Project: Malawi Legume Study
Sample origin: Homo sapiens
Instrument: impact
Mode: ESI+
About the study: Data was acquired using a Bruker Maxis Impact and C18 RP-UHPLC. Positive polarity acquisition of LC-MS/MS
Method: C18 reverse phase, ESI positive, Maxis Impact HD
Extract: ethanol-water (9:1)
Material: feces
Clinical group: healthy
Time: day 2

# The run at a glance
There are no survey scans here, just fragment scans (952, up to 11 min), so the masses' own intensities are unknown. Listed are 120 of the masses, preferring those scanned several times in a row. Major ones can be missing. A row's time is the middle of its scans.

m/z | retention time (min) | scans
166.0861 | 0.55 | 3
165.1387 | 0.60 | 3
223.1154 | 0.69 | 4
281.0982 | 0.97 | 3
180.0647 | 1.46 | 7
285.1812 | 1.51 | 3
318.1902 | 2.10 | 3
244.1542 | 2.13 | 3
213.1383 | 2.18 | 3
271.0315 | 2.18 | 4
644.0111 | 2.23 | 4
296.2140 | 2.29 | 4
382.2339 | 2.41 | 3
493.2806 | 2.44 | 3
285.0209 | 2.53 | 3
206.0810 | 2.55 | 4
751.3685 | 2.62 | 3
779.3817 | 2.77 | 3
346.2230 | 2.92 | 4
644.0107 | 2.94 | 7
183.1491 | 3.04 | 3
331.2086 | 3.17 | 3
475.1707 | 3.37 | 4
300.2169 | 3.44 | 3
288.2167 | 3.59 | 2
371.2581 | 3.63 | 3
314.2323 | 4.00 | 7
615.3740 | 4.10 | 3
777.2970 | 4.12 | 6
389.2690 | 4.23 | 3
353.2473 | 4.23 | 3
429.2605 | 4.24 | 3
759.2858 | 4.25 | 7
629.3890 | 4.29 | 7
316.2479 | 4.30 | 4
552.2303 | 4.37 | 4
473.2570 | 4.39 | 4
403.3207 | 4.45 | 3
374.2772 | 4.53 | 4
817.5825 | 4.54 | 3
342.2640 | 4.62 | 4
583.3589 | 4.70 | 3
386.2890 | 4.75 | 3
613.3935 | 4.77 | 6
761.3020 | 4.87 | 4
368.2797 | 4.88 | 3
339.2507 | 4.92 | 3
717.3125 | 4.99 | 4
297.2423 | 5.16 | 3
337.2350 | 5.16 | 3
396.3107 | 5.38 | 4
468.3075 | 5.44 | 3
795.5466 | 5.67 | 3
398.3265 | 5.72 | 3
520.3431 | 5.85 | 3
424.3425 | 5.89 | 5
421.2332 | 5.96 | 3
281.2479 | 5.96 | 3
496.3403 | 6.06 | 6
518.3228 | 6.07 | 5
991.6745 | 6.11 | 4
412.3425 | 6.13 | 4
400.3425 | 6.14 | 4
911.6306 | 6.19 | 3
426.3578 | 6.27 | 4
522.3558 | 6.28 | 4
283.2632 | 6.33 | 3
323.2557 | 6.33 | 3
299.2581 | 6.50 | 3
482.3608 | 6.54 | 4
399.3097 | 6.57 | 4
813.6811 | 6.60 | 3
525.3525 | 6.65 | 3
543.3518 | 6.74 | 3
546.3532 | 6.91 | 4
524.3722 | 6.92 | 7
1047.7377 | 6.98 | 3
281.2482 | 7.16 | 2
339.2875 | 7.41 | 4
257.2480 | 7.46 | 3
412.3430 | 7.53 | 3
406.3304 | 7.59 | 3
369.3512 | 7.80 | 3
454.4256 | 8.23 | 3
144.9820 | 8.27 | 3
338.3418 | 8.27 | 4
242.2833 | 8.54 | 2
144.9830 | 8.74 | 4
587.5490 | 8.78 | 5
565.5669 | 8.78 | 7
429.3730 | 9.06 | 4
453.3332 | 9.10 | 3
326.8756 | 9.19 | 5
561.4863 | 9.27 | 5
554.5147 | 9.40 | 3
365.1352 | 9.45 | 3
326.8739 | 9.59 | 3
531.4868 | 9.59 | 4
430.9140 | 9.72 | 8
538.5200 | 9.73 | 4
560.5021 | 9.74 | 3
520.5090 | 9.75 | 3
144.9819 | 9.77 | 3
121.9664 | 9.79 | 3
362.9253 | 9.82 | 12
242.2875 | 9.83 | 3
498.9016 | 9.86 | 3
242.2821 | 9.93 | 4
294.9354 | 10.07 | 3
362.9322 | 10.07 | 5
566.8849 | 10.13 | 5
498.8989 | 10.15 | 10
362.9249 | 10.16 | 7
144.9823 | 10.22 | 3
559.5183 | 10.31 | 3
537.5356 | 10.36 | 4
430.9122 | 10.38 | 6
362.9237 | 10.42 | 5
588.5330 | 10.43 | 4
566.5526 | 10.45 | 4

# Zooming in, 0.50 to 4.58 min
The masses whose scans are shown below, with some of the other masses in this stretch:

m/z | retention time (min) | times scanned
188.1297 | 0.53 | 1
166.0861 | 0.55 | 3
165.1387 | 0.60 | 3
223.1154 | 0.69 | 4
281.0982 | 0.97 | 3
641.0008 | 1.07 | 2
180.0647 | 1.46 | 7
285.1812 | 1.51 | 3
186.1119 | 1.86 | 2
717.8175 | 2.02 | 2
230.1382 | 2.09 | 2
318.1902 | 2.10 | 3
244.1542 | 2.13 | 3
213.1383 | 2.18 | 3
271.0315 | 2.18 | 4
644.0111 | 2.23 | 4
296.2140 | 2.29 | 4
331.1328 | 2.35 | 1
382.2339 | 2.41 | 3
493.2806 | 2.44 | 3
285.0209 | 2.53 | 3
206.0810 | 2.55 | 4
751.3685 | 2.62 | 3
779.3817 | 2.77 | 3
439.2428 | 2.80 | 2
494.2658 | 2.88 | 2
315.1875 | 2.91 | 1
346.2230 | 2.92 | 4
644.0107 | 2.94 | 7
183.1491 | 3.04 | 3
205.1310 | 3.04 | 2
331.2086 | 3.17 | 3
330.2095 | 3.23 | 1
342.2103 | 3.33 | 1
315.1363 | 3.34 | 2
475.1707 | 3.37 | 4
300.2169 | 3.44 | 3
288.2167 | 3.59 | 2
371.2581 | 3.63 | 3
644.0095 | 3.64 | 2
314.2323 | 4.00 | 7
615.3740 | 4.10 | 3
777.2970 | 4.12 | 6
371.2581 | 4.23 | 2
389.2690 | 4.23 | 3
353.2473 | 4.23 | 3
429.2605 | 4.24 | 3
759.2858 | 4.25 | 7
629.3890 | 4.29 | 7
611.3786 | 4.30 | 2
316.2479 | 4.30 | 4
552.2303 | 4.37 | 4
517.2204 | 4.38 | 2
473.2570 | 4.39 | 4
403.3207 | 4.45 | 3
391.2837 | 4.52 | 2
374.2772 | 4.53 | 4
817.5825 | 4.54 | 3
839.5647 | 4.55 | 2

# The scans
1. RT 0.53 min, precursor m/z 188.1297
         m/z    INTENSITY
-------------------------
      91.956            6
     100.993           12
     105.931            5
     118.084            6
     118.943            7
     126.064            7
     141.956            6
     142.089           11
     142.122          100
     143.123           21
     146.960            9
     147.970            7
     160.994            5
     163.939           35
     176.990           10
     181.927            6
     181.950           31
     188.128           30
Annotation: The ion is C9H18NO3+. This scan alone may not settle the call.

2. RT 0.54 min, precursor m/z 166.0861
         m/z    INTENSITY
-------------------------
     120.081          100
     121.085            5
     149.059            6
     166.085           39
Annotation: [M+H]+ of C9H11NO2: Phenylalanine, NC(Cc1ccccc1)C(=O)O. Class: Carboxylic acids and derivatives.
Peak formulas, by exact mass: 120.081 = C8H10N+ phenylalanine immonium | 149.059 = C9H9O2+ | 166.085 = C9H12NO2+ (precursor)
Ranked candidates for C9H11NO2 [M+H]+: 92% Phenylalanine, NC(Cc1ccccc1)C(=O)O | 8% not listed

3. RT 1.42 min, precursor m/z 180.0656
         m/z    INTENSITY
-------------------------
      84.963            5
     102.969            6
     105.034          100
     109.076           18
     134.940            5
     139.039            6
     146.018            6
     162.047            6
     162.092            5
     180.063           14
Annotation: The ion is C9H10NO3+.
Peak formulas, by exact mass: 105.034 = C7H5O+ | 139.039 = C7H7O3+

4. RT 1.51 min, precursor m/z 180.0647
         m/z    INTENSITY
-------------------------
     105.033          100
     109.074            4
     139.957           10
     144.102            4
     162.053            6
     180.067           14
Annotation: The ion is C9H10NO3+. Class: Benzene and substituted derivatives.
Peak formulas, by exact mass: 105.033 = C7H5O+ | 180.067 = C9H10NO3+ (precursor)

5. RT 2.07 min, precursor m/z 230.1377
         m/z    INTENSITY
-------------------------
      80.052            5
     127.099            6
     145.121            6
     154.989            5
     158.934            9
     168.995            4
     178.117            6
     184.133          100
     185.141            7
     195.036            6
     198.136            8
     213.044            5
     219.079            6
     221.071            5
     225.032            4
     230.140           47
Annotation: The ion is C11H20NO4+. This scan alone may not settle the call.
Peak formulas, by exact mass: 145.121 = C8H17O2+ | 184.133 = C10H18NO2+ | 230.140 = C11H20NO4+ (precursor)

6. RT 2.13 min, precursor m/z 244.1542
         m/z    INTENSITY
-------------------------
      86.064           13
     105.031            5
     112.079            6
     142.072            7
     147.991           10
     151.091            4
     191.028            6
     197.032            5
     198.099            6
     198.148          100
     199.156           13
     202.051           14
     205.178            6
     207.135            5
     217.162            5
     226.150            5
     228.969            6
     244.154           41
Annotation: The ion is C12H22NO4+.
Peak formulas, by exact mass: 198.148 = C11H20NO2+ | 244.154 = C12H22NO4+ (precursor)

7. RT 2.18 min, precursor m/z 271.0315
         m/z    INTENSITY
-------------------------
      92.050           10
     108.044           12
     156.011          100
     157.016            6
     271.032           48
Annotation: Neutral formula C9H10N4O2S2 ([M+H]+); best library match sulfamethizole, SMILES Cc1nnc(NS(=O)(=O)c2ccc(N)cc2)s1. Belongs to Benzene and substituted derivatives.
Peak formulas, by exact mass: 92.050 = C6H6N+ | 108.044 = C6H6NO+ | 156.011 = C6H6NO2S+ | 271.032 = C9H11N4O2S2+ (precursor)

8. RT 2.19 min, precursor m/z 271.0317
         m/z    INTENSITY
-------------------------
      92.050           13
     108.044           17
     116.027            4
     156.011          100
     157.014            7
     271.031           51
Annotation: Putatively sulfamethizole (C9H10N4O2S2, [M+H]+): Cc1nnc(NS(=O)(=O)c2ccc(N)cc2)s1. Class: Benzenoids > Benzene and substituted derivatives.
Peak formulas, by exact mass: 92.050 = C6H6N+ | 108.044 = C6H6NO+ | 116.027 = C3H6N3S+ | 156.011 = C6H6NO2S+ | 271.031 = C9H11N4O2S2+ (precursor)

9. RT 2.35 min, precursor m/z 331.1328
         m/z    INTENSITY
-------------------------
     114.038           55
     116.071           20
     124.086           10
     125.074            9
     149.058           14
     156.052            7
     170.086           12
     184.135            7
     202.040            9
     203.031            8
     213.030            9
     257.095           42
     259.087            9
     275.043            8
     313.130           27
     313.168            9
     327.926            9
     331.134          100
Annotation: Low-mass fragments fit 116.071 C5H10NO2+.

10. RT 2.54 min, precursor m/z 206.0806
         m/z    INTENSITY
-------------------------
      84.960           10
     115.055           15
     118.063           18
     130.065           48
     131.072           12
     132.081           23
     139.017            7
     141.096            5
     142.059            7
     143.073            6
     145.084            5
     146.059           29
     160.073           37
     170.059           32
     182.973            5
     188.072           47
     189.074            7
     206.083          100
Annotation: Indolelactic acid, C11H11NO3, [M+H]+, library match (level 2). SMILES O=C(O)C(O)Cc1c[nH]c2ccccc12. Compound class: Organoheterocyclic compounds > Indoles and derivatives.
Peak formulas, by exact mass: 115.055 = C9H7+ | 130.065 = C9H8N+ indolylmethyl (quinolinium) | 132.081 = C9H10N+ | 170.059 = C11H8NO+ | 188.072 = C11H10NO2+ | 206.083 = C11H12NO3+ (precursor)

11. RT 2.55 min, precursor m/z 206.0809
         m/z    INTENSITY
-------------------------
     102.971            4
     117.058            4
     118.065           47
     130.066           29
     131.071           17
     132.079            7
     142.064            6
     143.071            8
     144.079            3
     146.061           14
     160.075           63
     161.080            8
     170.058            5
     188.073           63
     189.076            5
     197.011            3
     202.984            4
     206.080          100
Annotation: C11H11NO3, seen as [M+H]+. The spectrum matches Indolelactic acid, O=C(O)C(O)Cc1c[nH]c2ccccc12 (MSI level 2). Compound class: Organoheterocyclic compounds / Indoles and derivatives.
Peak formulas, by exact mass: 118.065 = C8H8N+ | 130.066 = C9H8N+ indolylmethyl (quinolinium) | 142.064 = C10H8N+ | 146.061 = C9H8NO+ | 160.075 = C10H10NO+ | 206.080 = C11H12NO3+ (precursor)

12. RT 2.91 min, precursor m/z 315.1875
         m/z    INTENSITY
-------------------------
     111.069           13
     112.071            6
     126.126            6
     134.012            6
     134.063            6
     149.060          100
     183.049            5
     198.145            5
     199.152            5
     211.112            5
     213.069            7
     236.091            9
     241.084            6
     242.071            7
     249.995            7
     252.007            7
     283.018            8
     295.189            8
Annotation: Tentative formulas, best first: C14H27N4O2S+ 0.09.

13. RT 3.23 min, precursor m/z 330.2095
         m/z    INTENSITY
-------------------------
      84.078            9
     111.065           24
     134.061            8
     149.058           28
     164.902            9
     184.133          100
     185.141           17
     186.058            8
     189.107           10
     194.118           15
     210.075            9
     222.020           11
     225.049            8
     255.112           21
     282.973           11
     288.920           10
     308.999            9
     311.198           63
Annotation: Low-mass fragments fit 111.065 C4H7N4+.

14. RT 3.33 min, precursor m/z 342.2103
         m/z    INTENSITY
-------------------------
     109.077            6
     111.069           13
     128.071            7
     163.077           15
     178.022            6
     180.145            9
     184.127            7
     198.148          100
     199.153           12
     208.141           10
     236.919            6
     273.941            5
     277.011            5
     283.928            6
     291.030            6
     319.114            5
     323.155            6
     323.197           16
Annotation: Tentative composition C18H32NO3S+.
Peak formulas, by exact mass: 198.148 = C11H20NO2+

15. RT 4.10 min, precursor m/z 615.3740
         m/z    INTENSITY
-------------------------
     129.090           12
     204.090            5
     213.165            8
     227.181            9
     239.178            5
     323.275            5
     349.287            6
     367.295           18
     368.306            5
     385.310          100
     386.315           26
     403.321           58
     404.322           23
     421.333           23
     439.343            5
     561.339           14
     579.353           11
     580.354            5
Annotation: C32H55O11+; most likely C32H54O11 as [M+H]+. No structure assigned. Class: Steroids and steroid derivatives.
Peak formulas, by exact mass: 129.090 = C7H13O2+ | 213.165 = C16H21+ | 227.181 = C17H23+ | 323.275 = C24H35+ | 385.310 = C26H41O2+ | 403.321 = C26H43O3+ | 421.333 = C26H45O4+ | 439.343 = C26H47O5+ | 561.339 = C32H49O8+ | 579.353 = C32H51O9+

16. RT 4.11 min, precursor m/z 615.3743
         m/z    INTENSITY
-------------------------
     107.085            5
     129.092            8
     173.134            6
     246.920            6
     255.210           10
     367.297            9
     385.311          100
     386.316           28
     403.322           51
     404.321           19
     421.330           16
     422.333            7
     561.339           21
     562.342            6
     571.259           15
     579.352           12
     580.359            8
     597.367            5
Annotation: C32H55O11+; most likely C32H54O11 as [M+H]+. No structure assigned. Class: Steroids and steroid derivatives.
Peak formulas, by exact mass: 107.085 = C8H11+ | 129.092 = C7H13O2+ | 255.210 = C19H27+ | 385.311 = C26H41O2+ | 403.322 = C26H43O3+ | 421.330 = C26H45O4+ | 561.339 = C32H49O8+ | 579.352 = C32H51O9+ | 597.367 = C32H53O10+
Ranked candidates for C32H54O11 [M+H]+: 6% CC(CCC(CCO)OC1OC(C(=O)O)C(O)C(O)C1O)C1CCC2C3C(O)CC4CC(O)CCC4(C)C3CC(O)C12C (in silico) | 5% CC(O)C(O)CCC(C)C1CCC2C3C(O)CC4CC(OC5OC(C(=O)O)C(O)C(O)C5O)CCC4(C)C3CC(O)C12C (in silico) | 89% not listed

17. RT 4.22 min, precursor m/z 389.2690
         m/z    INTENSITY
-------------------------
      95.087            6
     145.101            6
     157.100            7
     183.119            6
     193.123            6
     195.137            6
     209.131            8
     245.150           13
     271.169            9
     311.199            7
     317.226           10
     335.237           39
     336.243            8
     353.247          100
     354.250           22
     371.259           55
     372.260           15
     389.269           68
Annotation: The ion is C24H37O4+. Class: Steroids and steroid derivatives.
Peak formulas, by exact mass: 95.087 = C7H11+ | 145.101 = C11H13+ | 157.100 = C12H13+ | 193.123 = C12H17O2+ | 195.137 = C12H19O2+ | 209.131 = C16H17+ | 271.169 = C18H23O2+ | 311.199 = C21H27O2+ | 317.226 = C24H29+ | 335.237 = C24H31O+ | 353.247 = C24H33O2+ | 371.259 = C24H35O3+ | 389.269 = C24H37O4+ (precursor)

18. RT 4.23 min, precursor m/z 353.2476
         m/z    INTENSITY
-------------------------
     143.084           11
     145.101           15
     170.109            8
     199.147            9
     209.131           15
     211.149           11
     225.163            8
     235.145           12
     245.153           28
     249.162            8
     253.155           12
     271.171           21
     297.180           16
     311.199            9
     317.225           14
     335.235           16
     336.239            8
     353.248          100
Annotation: The ion is C24H33O2+. Class: Steroids and steroid derivatives. Possibly formed in the source.
Peak formulas, by exact mass: 143.084 = C11H11+ | 145.101 = C11H13+ | 199.147 = C15H19+ | 211.149 = C16H19+ | 225.163 = C17H21+ | 245.153 = C16H21O2+ | 271.171 = C18H23O2+ | 311.199 = C21H27O2+ | 317.225 = C24H29+ | 335.235 = C24H31O+ | 353.248 = C24H33O2+ (precursor)

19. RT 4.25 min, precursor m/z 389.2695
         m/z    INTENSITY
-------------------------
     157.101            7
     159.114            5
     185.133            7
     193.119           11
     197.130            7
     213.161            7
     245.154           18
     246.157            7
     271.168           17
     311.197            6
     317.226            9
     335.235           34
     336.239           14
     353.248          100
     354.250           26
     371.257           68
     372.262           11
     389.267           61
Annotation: The ion is C24H37O4+. Class: Steroids and steroid derivatives.
Peak formulas, by exact mass: 157.101 = C12H13+ | 185.133 = C14H17+ | 245.154 = C16H21O2+ | 271.168 = C18H23O2+ | 317.226 = C24H29+ | 335.235 = C24H31O+ | 353.248 = C24H33O2+ | 371.257 = C24H35O3+ | 389.267 = C24H37O4+ (precursor)

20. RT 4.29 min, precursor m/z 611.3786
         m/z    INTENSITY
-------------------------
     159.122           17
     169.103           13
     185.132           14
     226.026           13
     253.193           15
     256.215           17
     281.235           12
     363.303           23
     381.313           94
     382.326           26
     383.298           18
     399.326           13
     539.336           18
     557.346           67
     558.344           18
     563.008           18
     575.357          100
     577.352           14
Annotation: The ion is C33H55O10+. Class: Steroids and steroid derivatives.
Peak formulas, by exact mass: 185.132 = C14H17+ | 381.313 = C27H41O+ | 383.298 = C26H39O2+ | 399.326 = C27H43O2+ | 539.336 = C33H47O6+ | 557.346 = C33H49O7+ | 575.357 = C33H51O8+

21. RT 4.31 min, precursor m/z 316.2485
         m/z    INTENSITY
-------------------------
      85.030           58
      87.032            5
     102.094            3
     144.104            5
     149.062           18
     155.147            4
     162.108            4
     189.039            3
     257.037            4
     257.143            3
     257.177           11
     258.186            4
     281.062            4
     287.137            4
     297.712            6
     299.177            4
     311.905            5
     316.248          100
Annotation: The ion is C17H34NO4+. Class: Fatty Acyls.
Peak formulas, by exact mass: 85.030 = C4H5O2+ | 257.177 = C14H25O4+ | 316.248 = C17H34NO4+ (precursor)

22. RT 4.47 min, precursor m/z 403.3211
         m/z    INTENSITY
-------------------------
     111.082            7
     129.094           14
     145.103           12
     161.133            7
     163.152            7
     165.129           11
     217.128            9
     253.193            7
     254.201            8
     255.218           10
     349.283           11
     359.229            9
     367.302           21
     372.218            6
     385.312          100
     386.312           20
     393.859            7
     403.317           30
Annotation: The ion is C26H43O3+.
Peak formulas, by exact mass: 111.082 = C7H11O+ | 161.133 = C12H17+ | 367.302 = C26H39O+ | 385.312 = C26H41O2+ | 403.317 = C26H43O3+ (precursor)

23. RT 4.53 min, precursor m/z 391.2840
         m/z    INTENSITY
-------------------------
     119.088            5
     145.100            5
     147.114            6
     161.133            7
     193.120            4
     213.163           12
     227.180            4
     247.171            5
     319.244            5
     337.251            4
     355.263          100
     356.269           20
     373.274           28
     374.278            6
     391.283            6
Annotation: The ion is C24H39O4+. Class: Steroids and steroid derivatives.
Peak formulas, by exact mass: 145.100 = C11H13+ | 161.133 = C12H17+ | 213.163 = C16H21+ | 227.180 = C17H23+ | 247.171 = C16H23O2+ | 319.244 = C24H31+ | 337.251 = C24H33O+ | 355.263 = C24H35O2+ | 373.274 = C24H37O3+ | 391.283 = C24H39O4+ (precursor)

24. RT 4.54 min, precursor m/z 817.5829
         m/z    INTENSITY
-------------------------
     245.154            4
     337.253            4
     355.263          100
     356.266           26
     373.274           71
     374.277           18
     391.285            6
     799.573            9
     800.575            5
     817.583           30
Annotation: The ion is C48H81O10+. Class: Steroids and steroid derivatives.
Peak formulas, by exact mass: 245.154 = C16H21O2+ | 337.253 = C24H33O+ | 355.263 = C24H35O2+ | 373.274 = C24H37O3+ | 391.285 = C24H39O4+ | 799.573 = C48H79O9+ | 817.583 = C48H81O10+ (precursor)

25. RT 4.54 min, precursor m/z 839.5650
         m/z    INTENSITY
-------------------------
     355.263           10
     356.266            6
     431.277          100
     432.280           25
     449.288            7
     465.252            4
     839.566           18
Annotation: The ion is C48H80NaO10+. Class: Steroids and steroid derivatives.
Peak formulas, by exact mass: 465.252 = C25H37O8+ | 839.566 = C48H80NaO10+ (precursor)

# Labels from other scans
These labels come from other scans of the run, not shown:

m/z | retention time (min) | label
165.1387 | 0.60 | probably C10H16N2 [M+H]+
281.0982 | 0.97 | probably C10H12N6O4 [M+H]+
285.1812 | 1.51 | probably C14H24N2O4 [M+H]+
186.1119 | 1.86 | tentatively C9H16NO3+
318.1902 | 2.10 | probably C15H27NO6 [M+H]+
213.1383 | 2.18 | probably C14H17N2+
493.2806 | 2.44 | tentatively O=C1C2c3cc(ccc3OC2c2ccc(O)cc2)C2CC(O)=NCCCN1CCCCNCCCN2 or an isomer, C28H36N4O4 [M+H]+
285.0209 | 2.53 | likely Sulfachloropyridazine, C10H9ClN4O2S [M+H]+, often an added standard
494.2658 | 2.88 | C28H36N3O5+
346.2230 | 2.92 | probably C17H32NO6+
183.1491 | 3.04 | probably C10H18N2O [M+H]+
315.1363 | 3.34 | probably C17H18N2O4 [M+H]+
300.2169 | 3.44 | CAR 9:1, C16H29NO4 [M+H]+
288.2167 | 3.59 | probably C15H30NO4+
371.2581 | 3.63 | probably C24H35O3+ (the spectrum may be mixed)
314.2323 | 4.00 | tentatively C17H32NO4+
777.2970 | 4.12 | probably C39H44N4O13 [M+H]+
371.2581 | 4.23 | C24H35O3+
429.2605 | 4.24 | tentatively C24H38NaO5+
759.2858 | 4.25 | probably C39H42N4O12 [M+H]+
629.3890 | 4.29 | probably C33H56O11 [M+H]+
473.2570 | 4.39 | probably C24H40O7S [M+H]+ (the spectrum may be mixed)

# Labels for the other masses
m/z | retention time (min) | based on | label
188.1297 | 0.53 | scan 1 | probably C9H18NO3+
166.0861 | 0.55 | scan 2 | Phenylalanine, C9H11NO2 [M+H]+
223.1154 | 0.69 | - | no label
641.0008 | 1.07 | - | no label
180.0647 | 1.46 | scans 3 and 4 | C9H10NO3+
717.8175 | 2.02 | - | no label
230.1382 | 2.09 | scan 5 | probably C11H20NO4+
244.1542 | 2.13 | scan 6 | C12H22NO4+
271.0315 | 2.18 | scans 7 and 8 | putatively sulfamethizole, C9H10N4O2S2 [M+H]+, often an added standard
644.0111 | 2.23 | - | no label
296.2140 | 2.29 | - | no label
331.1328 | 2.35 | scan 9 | no label
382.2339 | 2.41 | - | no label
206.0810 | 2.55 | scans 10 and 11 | putatively Indolelactic acid, C11H11NO3 [M+H]+
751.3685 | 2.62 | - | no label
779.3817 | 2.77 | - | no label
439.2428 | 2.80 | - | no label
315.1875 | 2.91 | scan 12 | no label
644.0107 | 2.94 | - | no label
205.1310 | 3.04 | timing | probably [M+Na]+ of the molecule that gives 183.1491 (C10H18N2O)
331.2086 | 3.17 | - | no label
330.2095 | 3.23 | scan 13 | no label
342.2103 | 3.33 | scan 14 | tentatively C18H32NO3S+
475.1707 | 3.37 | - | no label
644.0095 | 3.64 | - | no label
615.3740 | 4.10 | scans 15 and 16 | probably C32H54O11 [M+H]+
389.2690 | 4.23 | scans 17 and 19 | C24H37O4+
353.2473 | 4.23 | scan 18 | C24H33O2+
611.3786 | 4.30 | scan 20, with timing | probably [M+H-H2O]+ of the molecule that gives 629.3890 (C33H56O11)
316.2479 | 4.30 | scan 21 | C17H34NO4+
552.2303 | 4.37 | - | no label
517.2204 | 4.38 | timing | probably [M+2Na-H]+ of the molecule that gives 473.2570 (C24H40O7S)
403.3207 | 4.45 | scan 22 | C26H43O3+
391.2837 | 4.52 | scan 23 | C24H39O4+
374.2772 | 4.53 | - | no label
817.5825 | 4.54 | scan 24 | C48H81O10+
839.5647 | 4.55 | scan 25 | C48H80NaO10+

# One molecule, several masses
- At 3.04 min, 2 masses probably come from one molecule, C10H18N2O: 183.1491 [M+H]+ and 205.1310 [M+Na]+.
- At 4.29 min, 2 masses probably come from one molecule, C33H56O11: 629.3890 [M+H]+ and 611.3786 [M+H-H2O]+.
- At 4.39 min, 2 masses probably come from one molecule, C24H40O7S: 473.2570 [M+H]+ and 517.2204 [M+2Na-H]+.